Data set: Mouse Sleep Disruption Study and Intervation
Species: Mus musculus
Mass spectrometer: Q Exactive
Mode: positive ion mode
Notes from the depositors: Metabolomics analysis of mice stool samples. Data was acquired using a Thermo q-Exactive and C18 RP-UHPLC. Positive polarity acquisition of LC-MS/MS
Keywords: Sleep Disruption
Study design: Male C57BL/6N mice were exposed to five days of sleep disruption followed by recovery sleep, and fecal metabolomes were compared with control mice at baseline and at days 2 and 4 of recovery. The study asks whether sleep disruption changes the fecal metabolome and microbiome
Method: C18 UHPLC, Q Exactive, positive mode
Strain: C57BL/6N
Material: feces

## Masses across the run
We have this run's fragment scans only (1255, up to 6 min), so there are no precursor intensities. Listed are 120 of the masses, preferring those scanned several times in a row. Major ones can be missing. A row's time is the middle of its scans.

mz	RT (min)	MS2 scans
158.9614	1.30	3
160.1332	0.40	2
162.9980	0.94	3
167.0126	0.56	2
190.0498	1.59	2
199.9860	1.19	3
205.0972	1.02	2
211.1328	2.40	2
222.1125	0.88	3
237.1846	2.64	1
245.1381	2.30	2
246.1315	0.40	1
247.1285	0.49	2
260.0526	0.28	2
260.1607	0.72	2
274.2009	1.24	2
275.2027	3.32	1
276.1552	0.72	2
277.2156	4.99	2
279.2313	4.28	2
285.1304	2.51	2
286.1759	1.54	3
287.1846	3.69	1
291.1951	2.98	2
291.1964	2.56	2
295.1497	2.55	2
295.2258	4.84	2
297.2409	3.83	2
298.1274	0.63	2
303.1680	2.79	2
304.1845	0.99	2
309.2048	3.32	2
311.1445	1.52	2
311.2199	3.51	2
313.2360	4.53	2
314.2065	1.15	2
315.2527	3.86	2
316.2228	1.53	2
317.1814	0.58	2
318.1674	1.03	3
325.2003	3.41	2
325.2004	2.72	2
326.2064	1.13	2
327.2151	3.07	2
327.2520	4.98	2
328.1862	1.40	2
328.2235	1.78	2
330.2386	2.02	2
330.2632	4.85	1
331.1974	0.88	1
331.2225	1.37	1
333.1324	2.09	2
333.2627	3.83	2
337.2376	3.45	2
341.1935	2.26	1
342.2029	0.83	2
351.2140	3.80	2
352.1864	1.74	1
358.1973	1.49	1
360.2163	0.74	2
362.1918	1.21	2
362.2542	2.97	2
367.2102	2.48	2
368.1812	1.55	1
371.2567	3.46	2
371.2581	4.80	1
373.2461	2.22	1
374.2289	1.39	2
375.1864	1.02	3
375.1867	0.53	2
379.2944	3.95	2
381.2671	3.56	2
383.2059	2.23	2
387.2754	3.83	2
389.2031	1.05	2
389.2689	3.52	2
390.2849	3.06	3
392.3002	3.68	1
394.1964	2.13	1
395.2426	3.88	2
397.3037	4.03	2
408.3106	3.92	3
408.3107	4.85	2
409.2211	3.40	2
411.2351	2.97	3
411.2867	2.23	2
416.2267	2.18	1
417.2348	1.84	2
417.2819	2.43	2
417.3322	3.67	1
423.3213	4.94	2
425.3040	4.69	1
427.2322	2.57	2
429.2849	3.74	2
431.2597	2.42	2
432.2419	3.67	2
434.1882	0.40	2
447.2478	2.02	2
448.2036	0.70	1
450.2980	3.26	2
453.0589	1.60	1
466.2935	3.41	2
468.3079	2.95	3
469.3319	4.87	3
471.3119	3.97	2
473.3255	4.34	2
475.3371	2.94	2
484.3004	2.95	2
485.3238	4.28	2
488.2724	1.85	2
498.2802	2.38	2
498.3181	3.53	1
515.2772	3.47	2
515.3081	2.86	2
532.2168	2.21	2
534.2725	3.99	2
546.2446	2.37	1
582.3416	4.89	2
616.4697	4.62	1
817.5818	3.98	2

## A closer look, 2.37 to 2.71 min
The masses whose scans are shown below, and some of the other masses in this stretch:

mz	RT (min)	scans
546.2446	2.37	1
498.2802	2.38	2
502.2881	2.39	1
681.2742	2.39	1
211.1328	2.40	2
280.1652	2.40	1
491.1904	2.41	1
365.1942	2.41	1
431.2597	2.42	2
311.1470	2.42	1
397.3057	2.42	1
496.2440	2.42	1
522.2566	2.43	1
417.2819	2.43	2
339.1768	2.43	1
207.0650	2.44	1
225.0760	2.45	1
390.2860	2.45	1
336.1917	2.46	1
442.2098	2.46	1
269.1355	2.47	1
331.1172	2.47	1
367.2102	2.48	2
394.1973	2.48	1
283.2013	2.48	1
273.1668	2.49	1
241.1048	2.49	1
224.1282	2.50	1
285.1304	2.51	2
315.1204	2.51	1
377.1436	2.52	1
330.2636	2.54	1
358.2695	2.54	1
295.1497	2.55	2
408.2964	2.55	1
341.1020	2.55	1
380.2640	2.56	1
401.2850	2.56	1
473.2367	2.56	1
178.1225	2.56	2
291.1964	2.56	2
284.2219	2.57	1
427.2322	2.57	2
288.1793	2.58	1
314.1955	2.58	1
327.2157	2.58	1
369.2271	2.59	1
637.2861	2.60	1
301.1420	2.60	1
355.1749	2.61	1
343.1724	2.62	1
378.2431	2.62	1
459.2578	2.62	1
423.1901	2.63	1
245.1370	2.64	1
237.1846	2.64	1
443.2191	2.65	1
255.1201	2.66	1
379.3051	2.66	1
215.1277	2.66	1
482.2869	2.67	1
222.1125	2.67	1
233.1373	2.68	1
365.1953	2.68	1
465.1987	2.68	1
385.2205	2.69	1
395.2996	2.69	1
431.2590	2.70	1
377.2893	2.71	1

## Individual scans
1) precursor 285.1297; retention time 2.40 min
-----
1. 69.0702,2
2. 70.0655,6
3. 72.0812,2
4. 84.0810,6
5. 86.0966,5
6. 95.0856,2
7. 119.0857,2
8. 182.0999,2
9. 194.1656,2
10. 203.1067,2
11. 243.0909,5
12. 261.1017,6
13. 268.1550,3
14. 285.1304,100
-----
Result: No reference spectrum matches. No formula scored well. Fragments with one fitting formula: 119.0857 C9H11+, 95.0856 C7H11+, 84.0810 C5H10N+, 72.0812 C4H10N+, 70.0655 C4H8N+, 69.0702 C5H9+. Possible markers: 84.0810 (lysine or pipecolate immonium), 70.0655 (proline immonium).

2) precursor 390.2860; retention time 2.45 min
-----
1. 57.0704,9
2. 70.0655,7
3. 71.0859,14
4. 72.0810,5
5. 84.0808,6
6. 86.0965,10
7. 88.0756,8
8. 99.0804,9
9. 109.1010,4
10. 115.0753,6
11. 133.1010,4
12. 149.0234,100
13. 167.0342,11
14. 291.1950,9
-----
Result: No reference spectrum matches. No formula scored well. Fragments with one fitting formula: 88.0756 C4H10NO+, 86.0965 C5H12N+, 84.0808 C5H10N+, 72.0810 C4H10N+, 71.0859 C5H11+, 70.0655 C4H8N+, 57.0704 C4H9+.

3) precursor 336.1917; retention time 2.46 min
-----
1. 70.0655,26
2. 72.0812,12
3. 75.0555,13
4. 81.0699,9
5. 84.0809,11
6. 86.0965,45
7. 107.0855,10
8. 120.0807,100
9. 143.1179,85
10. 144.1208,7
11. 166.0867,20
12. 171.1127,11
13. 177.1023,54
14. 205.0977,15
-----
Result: [M+H]+ of C17H25N3O4; a weak lead is Gly-Leu-Phe, CC(C)CC(NC(=O)CN)C(=O)NC(Cc1ccccc1)C(=O)O or something close to it.
Assigned peaks: m/z 205.0977 C11H13N2O2+ | m/z 177.1023 C10H13N2O+ | m/z 171.1127 C8H15N2O2+ | m/z 166.0867 C9H12NO2+ | m/z 143.1179 C7H15N2O+ | m/z 120.0807 C8H10N+ | m/z 107.0855 C8H11+ | m/z 86.0965 C5H12N+ | m/z 84.0809 C5H10N+ | m/z 81.0699 C6H9+ | m/z 75.0555 C2H7N2O+ | m/z 72.0812 C4H10N+ | m/z 70.0655 C4H8N+
Chance of each structure for C17H25N3O4 [M+H]+: Gly-Leu-Phe, CC(C)CC(NC(=O)CN)C(=O)NC(Cc1ccccc1)C(=O)O, p=0.29 | Gly-Phe-Leu, CC(C)CC(NC(=O)C(Cc1ccccc1)NC(=O)CN)C(=O)O, p=0.05 | Gly-Phe-Ile, CCC(C)C(NC(=O)C(Cc1ccccc1)NC(=O)CN)C(=O)O, p=0.05 | Gly-Ile-Phe, CCC(C)C(NC(=O)CN)C(=O)NC(Cc1ccccc1)C(=O)O, p=0.05 | none of these, p=0.56

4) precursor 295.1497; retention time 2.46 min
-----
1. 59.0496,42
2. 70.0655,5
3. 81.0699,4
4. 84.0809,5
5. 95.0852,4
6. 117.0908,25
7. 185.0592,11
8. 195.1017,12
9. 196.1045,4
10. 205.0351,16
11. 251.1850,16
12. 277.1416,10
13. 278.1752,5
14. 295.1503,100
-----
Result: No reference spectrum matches. No formula scored well. Fragments with one fitting formula: 95.0852 C7H11+, 84.0809 C5H10N+, 81.0699 C6H9+, 70.0655 C4H8N+, 59.0496 C3H7O+.

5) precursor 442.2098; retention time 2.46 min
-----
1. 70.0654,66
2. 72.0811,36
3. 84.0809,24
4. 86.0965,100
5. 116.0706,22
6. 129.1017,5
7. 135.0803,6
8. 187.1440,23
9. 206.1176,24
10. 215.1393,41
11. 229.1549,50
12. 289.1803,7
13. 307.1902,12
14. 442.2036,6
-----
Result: Tentative composition C25H29N3NaO3+. Another ion of the same compound would help confirm this.
Assigned peaks: m/z 289.1803 C18H25O3+ | m/z 206.1176 C12H16NO2+ | m/z 187.1440 C9H19N2O2+ | m/z 135.0803 C9H11O+ | m/z 129.1017 C6H13N2O+ | m/z 116.0706 C5H10NO2+ | m/z 86.0965 C5H12N+ | m/z 84.0809 C5H10N+ | m/z 72.0811 C4H10N+ | m/z 70.0654 C4H8N+

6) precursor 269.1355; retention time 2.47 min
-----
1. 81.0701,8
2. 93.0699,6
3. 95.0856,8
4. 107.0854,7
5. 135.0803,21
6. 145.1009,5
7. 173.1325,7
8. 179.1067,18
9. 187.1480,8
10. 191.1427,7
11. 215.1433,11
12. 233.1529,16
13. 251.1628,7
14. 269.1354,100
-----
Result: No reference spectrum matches. No formula scored well. Fragments with one fitting formula: 145.1009 C11H13+, 107.0854 C8H11+, 95.0856 C7H11+, 93.0699 C7H9+, 81.0701 C6H9+.

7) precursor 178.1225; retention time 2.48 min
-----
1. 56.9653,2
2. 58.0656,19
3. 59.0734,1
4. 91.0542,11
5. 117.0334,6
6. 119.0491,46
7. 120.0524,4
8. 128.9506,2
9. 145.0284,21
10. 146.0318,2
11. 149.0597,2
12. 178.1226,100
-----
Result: Ion formula C11H16NO+; adduct and structure open.
Assigned peaks: m/z 178.1226 C11H16NO+ precursor | m/z 119.0491 C8H7O+ (loss of C3H9N) | m/z 91.0542 C7H7+ (loss of C4H9NO) | m/z 58.0656 C3H8N+
Chance of each structure for C11H16NO [M]+: (2-formylphenyl)methyl-trimethylazanium, C[N+](C)(C)Cc1ccccc1C=O, p=0.16 | trimethyl(phenacyl)azanium, C[N+](C)(C)CC(=O)c1ccccc1, p=0.09 | (3-formylphenyl)methyl-trimethylazanium, C[N+](C)(C)Cc1cccc(C=O)c1, p=0.06 | none of these, p=0.69

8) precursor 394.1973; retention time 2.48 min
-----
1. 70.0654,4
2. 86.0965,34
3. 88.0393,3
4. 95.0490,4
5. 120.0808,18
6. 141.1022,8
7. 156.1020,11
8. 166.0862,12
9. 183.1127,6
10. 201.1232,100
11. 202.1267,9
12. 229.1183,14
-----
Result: [M+H]+ of C19H27N3O6; a weak lead is Asp-Ile-Phe, CCC(C)C(NC(=O)C(N)CC(=O)O)C(=O)NC(Cc1ccccc1)C(=O)O or something close to it. Likely class: Polypeptides.
Assigned peaks: m/z 229.1183 C10H17N2O4+ | m/z 201.1232 C9H17N2O3+ | m/z 183.1127 C9H15N2O2+ | m/z 166.0862 C9H12NO2+ | m/z 156.1020 C8H14NO2+ | m/z 141.1022 C7H13N2O+ | m/z 120.0808 C8H10N+ | m/z 86.0965 C5H12N+

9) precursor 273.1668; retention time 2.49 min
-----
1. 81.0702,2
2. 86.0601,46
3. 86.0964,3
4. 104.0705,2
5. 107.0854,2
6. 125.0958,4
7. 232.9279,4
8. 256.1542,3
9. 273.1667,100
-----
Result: Likely inorganic or metal-containing ion. A better scan would help confirm this.

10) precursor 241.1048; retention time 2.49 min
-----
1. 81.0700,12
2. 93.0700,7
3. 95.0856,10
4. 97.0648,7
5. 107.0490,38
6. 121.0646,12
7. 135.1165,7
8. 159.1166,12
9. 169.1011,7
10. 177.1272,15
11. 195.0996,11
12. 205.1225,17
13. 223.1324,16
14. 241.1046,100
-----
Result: C10H18NaO5+; most likely C10H18O5 as [M+Na]+. No structure assigned. Another ion of the same compound would help confirm this.
Assigned peaks: m/z 241.1046 C10H18NaO5+ precursor | m/z 195.0996 C9H16NaO3+ (loss of CH2O2) | m/z 121.0646 C8H9O+ | m/z 107.0490 C7H7O+ | m/z 97.0648 C6H9O+ | m/z 95.0856 C7H11+ | m/z 93.0700 C7H9+ | m/z 81.0700 C6H9+

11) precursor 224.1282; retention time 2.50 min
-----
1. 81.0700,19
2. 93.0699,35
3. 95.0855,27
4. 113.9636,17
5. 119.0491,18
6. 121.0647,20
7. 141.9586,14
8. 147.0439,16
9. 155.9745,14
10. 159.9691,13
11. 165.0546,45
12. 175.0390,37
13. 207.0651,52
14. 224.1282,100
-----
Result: Tentative composition C12H18NO3+.
Assigned peaks: m/z 224.1282 C12H18NO3+ precursor | m/z 165.0546 C9H9O3+ (loss of C3H9N) | m/z 147.0439 C9H7O2+ | m/z 121.0647 C8H9O+ | m/z 119.0491 C8H7O+ | m/z 95.0855 C7H11+ | m/z 93.0699 C7H9+ | m/z 81.0700 C6H9+

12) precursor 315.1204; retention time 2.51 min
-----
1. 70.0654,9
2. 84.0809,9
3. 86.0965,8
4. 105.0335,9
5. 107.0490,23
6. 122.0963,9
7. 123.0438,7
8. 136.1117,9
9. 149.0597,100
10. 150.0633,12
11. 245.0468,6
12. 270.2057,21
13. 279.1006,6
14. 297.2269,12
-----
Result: C18H19O5+; most likely C18H18O5 as [M+H]+. No structure assigned.
Assigned peaks: m/z 279.1006 C18H15O3+ (loss of 2 H2O) | m/z 149.0597 C9H9O2+ | m/z 123.0438 C7H7O2+ | m/z 107.0490 C7H7O+ | m/z 105.0335 C7H5O+
Chance of each structure for C18H18O5 [M+H]+: 5-Hydroxyenterolactone, O=C1OCC(Cc2cccc(O)c2)C1Cc1cc(O)cc(O)c1, p=0.10 | 4-Hydroxyenterolactone, O=C1OCC(Cc2cccc(O)c2)C1Cc1ccc(O)c(O)c1, p=0.06 | 4'-Hydroxyenterolactone, O=C1OCC(Cc2ccc(O)c(O)c2)C1Cc1cccc(O)c1, p=0.04 | 6'-Hydroxyenterolactone, O=C1OCC(Cc2cc(O)ccc2O)C1Cc1cccc(O)c1, p=0.03 | none of these, p=0.77

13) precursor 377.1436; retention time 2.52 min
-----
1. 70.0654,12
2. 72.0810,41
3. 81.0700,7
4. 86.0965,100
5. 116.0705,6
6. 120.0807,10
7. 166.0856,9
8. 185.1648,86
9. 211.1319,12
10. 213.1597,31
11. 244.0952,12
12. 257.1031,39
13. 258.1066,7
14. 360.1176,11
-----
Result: Likely Riboflavin, Cc1cc2nc3c(=O)[nH]c(=O)nc-3n(CC(O)C(O)C(O)CO)c2cc1C (C17H20N4O6, [M+H]+). Likely class: Pteridines and derivatives.
Assigned peaks: m/z 360.1176 C17H18N3O6+ (loss of NH3) | m/z 166.0856 C9H12NO2+ | m/z 120.0807 C8H10N+ | m/z 116.0705 C5H10NO2+ | m/z 86.0965 C5H12N+ | m/z 81.0700 C6H9+ | m/z 72.0810 C4H10N+ | m/z 70.0654 C4H8N+
Chance of each structure for C17H20N4O6 [M+H]+: Riboflavin, Cc1cc2nc3c(=O)[nH]c(=O)nc-3n(CC(O)C(O)C(O)CO)c2cc1C, p=0.70 | Cc1cc(CC(O)C(O)C(O)CO)c2nc3[nH]c(=O)[nH]c(=O)c3nc2c1C, p=0.04 | none of these, p=0.26

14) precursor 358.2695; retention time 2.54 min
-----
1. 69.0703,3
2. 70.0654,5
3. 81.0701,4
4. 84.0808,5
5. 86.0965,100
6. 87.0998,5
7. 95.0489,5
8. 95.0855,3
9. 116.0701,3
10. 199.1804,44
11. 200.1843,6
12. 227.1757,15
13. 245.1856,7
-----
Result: C18H36N3O4+; most likely C18H35N3O4 as [M+H]+. No structure assigned.
Assigned peaks: m/z 245.1856 C12H25N2O3+ | m/z 227.1757 C12H23N2O2+ | m/z 199.1804 C11H23N2O+ | m/z 95.0489 C6H7O+ | m/z 86.0965 C5H12N+ | m/z 84.0808 C5H10N+ | m/z 70.0654 C4H8N+
Chance of each structure for C18H35N3O4 [M+H]+: Leu-leu-leu, CC(C)CC(N)C(=O)NC(CC(C)C)C(=O)NC(CC(C)C)C(=O)O, p=0.15 | Ile-Ile-Ile, CCC(C)C(N)C(=O)NC(C(=O)NC(C(=O)O)C(C)CC)C(C)CC, p=0.04 | none of these, p=0.81

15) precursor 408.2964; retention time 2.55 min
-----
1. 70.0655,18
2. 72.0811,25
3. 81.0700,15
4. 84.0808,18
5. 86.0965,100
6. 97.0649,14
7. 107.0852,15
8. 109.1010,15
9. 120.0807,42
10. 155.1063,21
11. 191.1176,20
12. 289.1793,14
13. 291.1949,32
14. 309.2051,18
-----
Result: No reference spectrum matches. Tentative formulas, best first: C20H42NO7+ 0.23. Fragments with one fitting formula: 120.0807 C8H10N+, 109.1010 C8H13+, 107.0852 C8H11+, 86.0965 C5H12N+, 84.0808 C5H10N+, 81.0700 C6H9+, 72.0811 C4H10N+, 70.0655 C4H8N+. Possible markers: 120.0807 (phenylalanine immonium), 86.0965 (leucine or isoleucine immonium), 84.0808 (lysine or pipecolate immonium).

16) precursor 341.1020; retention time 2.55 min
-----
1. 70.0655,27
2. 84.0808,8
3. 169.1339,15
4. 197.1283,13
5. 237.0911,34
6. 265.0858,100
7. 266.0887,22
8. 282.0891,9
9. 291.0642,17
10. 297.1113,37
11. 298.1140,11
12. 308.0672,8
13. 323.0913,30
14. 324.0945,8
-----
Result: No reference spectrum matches. Tentative formulas, best first: C12H17N6O4S+ 0.25. Mass differences fit H2O to 323.0913, CO2 to 297.1113. Fragments with one fitting formula: 169.1339 C9H17N2O+, 84.0808 C5H10N+, 70.0655 C4H8N+. Possible markers: 70.0655 (proline immonium).

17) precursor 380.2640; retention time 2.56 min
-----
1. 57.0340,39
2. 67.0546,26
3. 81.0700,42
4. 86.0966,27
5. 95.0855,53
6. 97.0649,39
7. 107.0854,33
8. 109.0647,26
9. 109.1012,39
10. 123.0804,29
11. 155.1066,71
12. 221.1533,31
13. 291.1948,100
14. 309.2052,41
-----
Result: Tentative composition C18H38NO7+.
Assigned peaks: m/z 309.2052 C18H29O4+ | m/z 291.1948 C18H27O3+ | m/z 155.1066 C9H15O2+ | m/z 123.0804 C8H11O+ | m/z 109.1012 C8H13+ | m/z 109.0647 C7H9O+ | m/z 107.0854 C8H11+ | m/z 97.0649 C6H9O+ | m/z 95.0855 C7H11+ | m/z 81.0700 C6H9+ | m/z 67.0546 C5H7+ | m/z 57.0340 C3H5O+

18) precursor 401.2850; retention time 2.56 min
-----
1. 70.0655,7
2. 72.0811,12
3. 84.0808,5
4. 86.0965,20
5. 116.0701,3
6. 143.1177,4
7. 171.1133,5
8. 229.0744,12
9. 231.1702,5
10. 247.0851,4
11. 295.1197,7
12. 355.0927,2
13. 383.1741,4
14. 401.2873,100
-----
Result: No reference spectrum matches. No formula scored well. Fragments with one fitting formula: 116.0701 C5H10NO2+, 86.0965 C5H12N+, 84.0808 C5H10N+, 72.0811 C4H10N+, 70.0655 C4H8N+. Possible markers: 86.0965 (leucine or isoleucine immonium), 84.0808 (lysine or pipecolate immonium), 70.0655 (proline immonium).

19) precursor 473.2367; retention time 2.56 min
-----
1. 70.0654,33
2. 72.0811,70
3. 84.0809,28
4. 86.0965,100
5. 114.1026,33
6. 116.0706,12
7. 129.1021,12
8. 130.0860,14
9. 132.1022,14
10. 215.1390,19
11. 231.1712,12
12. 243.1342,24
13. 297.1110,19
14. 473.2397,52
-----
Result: C24H33N4O6+; most likely C24H32N4O6 as [M+H]+. No structure assigned. A better scan would help confirm this.
Assigned peaks: m/z 473.2397 C24H33N4O6+ precursor | m/z 297.1110 C18H17O4+ | m/z 243.1342 C11H19N2O4+ | m/z 231.1712 C11H23N2O3+ | m/z 215.1390 C10H19N2O3+ | m/z 132.1022 C6H14NO2+ | m/z 130.0860 C6H12NO2+ | m/z 129.1021 C6H13N2O+ | m/z 116.0706 C5H10NO2+ | m/z 114.1026 C5H12N3+ | m/z 86.0965 C5H12N+ | m/z 84.0809 C5H10N+ | m/z 72.0811 C4H10N+ | m/z 70.0654 C4H8N+

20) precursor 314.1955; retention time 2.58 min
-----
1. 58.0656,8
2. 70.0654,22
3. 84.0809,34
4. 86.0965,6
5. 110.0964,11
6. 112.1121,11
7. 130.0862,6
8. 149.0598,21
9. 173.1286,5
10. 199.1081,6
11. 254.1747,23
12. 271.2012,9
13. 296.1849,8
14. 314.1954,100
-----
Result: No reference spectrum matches. Tentative formulas, best first: C16H28NO5+ 0.87. The first would be C16H27NO5 as [M+H]+. Under C16H28NO5+: assigned product ions: 296.1849 C16H26NO4+, 254.1747 C14H24NO3+, 149.0598 C9H9O2+, 130.0862 C6H12NO2+, 112.1121 C7H14N+, 110.0964 C7H12N+, 86.0965 C5H12N+, 84.0809 C5H10N+, 70.0654 C4H8N+, 58.0656 C3H8N+. Mass differences fit H2O to 296.1849, C2H4O2 to 254.1747.

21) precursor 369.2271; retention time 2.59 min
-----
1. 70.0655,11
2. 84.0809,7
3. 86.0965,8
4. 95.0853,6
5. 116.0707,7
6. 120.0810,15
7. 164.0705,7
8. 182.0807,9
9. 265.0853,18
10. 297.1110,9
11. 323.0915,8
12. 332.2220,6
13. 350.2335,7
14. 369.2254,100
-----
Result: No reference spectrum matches. Tentative formulas, best first: C21H29N4O2+ 0.44. Fragments with one fitting formula: 120.0810 C8H10N+, 116.0707 C5H10NO2+, 95.0853 C7H11+, 86.0965 C5H12N+, 84.0809 C5H10N+, 70.0655 C4H8N+. Possible markers: 120.0810 (phenylalanine immonium), 86.0965 (leucine or isoleucine immonium), 84.0809 (lysine or pipecolate immonium).

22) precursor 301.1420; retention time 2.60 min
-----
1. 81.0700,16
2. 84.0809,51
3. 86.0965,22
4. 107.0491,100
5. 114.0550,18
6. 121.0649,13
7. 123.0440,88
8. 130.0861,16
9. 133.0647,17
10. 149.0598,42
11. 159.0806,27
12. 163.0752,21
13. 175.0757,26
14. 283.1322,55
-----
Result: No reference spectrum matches. Tentative formulas, best first: C13H22ClN4O2+ 0.09. Mass differences fit H2O to 283.1322. Fragments with one fitting formula: 114.0550 C5H8NO2+, 86.0965 C5H12N+, 84.0809 C5H10N+, 81.0700 C6H9+. Possible markers: 86.0965 (leucine or isoleucine immonium), 84.0809 (lysine or pipecolate immonium).

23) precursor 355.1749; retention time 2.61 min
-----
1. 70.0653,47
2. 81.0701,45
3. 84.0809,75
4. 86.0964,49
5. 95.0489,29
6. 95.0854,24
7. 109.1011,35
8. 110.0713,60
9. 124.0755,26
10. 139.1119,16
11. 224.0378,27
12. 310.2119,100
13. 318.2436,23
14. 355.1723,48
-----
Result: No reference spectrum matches. No formula scored well. Fragments with one fitting formula: 109.1011 C8H13+, 95.0854 C7H11+, 86.0964 C5H12N+, 84.0809 C5H10N+, 81.0701 C6H9+, 70.0653 C4H8N+. Possible markers: 86.0964 (leucine or isoleucine immonium), 84.0809 (lysine or pipecolate immonium), 70.0653 (proline immonium).

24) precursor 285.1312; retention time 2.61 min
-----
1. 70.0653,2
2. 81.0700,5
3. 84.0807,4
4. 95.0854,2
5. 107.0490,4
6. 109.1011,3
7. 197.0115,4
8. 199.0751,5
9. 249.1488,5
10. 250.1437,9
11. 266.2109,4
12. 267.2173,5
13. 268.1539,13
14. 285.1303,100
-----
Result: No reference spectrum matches. No formula scored well. Fragments with one fitting formula: 109.1011 C8H13+, 95.0854 C7H11+, 84.0807 C5H10N+, 81.0700 C6H9+, 70.0653 C4H8N+. Possible markers: 84.0807 (lysine or pipecolate immonium), 70.0653 (proline immonium).

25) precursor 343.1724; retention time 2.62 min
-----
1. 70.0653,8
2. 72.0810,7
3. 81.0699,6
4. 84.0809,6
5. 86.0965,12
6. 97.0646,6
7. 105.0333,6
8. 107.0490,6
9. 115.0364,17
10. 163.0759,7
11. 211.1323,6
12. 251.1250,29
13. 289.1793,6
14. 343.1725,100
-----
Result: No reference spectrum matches. No formula scored well. Fragments with one fitting formula: 86.0965 C5H12N+, 84.0809 C5H10N+, 81.0699 C6H9+, 72.0810 C4H10N+, 70.0653 C4H8N+. Possible markers: 86.0965 (leucine or isoleucine immonium), 84.0809 (lysine or pipecolate immonium), 70.0653 (proline immonium).

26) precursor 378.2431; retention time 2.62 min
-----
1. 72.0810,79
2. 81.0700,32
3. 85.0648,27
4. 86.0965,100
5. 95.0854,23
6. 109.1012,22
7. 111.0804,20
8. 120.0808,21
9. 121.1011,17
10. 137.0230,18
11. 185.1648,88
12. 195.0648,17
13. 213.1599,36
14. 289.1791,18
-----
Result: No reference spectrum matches. No formula scored well. Fragments with one fitting formula: 120.0808 C8H10N+, 109.1012 C8H13+, 95.0854 C7H11+, 86.0965 C5H12N+, 81.0700 C6H9+, 72.0810 C4H10N+. Possible markers: 120.0808 (phenylalanine immonium), 86.0965 (leucine or isoleucine immonium).

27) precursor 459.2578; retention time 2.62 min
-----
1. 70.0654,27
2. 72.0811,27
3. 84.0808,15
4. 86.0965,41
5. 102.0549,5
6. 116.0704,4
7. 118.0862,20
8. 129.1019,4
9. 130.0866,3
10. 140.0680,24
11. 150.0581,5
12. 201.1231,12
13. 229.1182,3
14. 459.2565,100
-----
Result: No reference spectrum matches. No formula scored well. Fragments with one fitting formula: 130.0866 C6H12NO2+, 118.0862 C5H12NO2+, 116.0704 C5H10NO2+, 102.0549 C4H8NO2+, 86.0965 C5H12N+, 84.0808 C5H10N+, 72.0811 C4H10N+, 70.0654 C4H8N+. Possible markers: 86.0965 (leucine or isoleucine immonium), 84.0808 (lysine or pipecolate immonium), 70.0654 (proline immonium).

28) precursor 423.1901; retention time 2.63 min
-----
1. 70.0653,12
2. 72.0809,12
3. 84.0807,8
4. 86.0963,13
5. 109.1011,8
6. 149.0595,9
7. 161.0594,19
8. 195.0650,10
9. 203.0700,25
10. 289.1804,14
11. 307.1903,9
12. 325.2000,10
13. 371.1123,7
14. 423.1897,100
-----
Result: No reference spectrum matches. No formula scored well. Fragments with one fitting formula: 109.1011 C8H13+, 86.0963 C5H12N+, 84.0807 C5H10N+, 72.0809 C4H10N+, 70.0653 C4H8N+. Possible markers: 86.0963 (leucine or isoleucine immonium), 84.0807 (lysine or pipecolate immonium), 70.0653 (proline immonium).

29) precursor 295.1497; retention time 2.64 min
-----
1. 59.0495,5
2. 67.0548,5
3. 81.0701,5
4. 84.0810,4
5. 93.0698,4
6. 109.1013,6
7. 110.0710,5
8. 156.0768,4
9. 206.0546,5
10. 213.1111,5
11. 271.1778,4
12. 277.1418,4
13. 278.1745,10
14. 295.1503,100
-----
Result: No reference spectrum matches. No formula scored well. Fragments with one fitting formula: 110.0710 C5H8N3+, 109.1013 C8H13+, 93.0698 C7H9+, 84.0810 C5H10N+, 81.0701 C6H9+, 67.0548 C5H7+, 59.0495 C3H7O+. Possible markers: 110.0710 (histidine immonium), 84.0810 (lysine or pipecolate immonium).

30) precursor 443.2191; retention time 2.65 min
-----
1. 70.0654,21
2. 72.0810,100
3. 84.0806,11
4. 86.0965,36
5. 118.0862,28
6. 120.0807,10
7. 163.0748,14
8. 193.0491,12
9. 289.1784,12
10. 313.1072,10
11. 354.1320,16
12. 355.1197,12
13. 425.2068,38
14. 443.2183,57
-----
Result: Tentative composition C24H31N2O6+.
Assigned peaks: m/z 443.2183 C24H31N2O6+ precursor | m/z 425.2068 C24H29N2O5+ (loss of H2O) | m/z 355.1197 C20H19O6+ (loss of C4H12N2) | m/z 354.1320 C20H20NO5+ (loss of C4H11NO) | m/z 313.1072 C18H17O5+ | m/z 289.1784 C18H25O3+ | m/z 193.0491 C10H9O4+ | m/z 163.0748 C10H11O2+ | m/z 120.0807 C8H10N+ | m/z 118.0862 C5H12NO2+ | m/z 86.0965 C5H12N+ | m/z 84.0806 C5H10N+ | m/z 72.0810 C4H10N+ | m/z 70.0654 C4H8N+

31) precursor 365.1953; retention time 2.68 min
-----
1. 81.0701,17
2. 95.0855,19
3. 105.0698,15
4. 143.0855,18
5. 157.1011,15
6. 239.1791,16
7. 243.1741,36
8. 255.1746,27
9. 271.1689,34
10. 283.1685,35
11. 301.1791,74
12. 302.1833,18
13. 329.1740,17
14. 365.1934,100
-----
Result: Best formula C20H28O6 as [M+H]+; not identified further.
Assigned peaks: m/z 365.1934 C20H29O6+ precursor | m/z 329.1740 C20H25O4+ (loss of 2 H2O) | m/z 301.1791 C19H25O3+ (loss of CH2O2 + H2O) | m/z 283.1685 C19H23O2+ | m/z 271.1689 C18H23O2+ (loss of C2H6O4) | m/z 255.1746 C18H23O+ | m/z 243.1741 C17H23O+ | m/z 239.1791 C18H23+ | m/z 157.1011 C12H13+ | m/z 143.0855 C11H11+ | m/z 105.0698 C8H9+ | m/z 95.0855 C7H11+ | m/z 81.0701 C6H9+

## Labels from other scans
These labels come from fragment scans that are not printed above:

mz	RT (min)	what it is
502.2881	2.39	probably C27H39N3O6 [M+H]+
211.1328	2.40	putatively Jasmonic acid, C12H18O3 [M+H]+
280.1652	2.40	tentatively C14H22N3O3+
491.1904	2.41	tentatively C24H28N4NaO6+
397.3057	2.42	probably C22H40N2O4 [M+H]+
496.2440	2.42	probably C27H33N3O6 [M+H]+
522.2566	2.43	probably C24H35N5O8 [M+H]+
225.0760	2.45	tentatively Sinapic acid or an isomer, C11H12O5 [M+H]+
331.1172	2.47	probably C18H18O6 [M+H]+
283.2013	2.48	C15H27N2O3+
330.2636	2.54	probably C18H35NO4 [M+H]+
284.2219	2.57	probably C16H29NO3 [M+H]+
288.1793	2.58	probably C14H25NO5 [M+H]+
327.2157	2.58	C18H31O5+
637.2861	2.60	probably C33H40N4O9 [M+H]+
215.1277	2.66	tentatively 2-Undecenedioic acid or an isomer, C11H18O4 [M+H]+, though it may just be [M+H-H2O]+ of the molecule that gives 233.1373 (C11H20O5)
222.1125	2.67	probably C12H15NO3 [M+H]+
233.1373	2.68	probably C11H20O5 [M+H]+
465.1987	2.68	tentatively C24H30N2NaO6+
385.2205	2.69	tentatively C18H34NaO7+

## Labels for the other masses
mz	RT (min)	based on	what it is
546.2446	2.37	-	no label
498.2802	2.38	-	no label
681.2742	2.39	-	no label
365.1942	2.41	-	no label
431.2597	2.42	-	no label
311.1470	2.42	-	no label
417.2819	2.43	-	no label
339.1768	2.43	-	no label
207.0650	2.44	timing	probably [M+H-H2O]+ of the molecule that gives 225.0760 (tentatively Sinapic acid or an isomer)
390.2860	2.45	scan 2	no label
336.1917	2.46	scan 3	tentatively Gly-Leu-Phe or an isomer, C17H25N3O4 [M+H]+
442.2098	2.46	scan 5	tentatively C25H29N3NaO3+
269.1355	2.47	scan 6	no label
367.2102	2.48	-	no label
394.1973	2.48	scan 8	tentatively Asp-Ile-Phe or an isomer, C19H27N3O6 [M+H]+
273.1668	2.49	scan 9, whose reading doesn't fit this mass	no label
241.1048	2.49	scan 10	probably C10H18O5 [M+Na]+
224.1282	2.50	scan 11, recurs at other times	tentatively C12H18NO3+ (perhaps background, or a peak's tail)
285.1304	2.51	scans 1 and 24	no label
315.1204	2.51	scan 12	probably C18H18O5 [M+H]+
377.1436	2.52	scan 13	likely Riboflavin, C17H20N4O6 [M+H]+
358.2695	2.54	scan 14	probably C18H35N3O4 [M+H]+
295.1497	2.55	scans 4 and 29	no label
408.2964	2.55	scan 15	no label
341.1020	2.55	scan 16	no label
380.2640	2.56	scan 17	tentatively C18H38NO7+
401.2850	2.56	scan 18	no label
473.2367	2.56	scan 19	probably C24H32N4O6 [M+H]+
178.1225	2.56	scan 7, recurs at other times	C11H16NO+ (perhaps background, or a peak's tail)
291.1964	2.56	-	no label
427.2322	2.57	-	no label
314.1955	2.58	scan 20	no label
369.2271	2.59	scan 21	no label
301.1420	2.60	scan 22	no label
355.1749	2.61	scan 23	no label
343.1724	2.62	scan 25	no label
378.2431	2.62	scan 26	no label
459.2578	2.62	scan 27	no label
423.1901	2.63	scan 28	no label
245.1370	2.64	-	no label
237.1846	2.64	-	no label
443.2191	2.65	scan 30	tentatively C24H31N2O6+
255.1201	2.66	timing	probably [M+Na]+ of the molecule that gives 233.1373 (C11H20O5)
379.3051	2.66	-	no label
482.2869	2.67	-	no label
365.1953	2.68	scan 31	probably C20H28O6 [M+H]+
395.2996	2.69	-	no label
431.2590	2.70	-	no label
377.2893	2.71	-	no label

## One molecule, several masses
- At 2.45 min, 2 masses probably come from one molecule, tentatively Sinapic acid or an isomer (C11H12O5): 225.0760 [M+H]+ and 207.0650 [M+H-H2O]+.
- At 2.68 min, 2 masses probably come from one molecule, C11H20O5: 233.1373 [M+H]+ and 255.1201 [M+Na]+.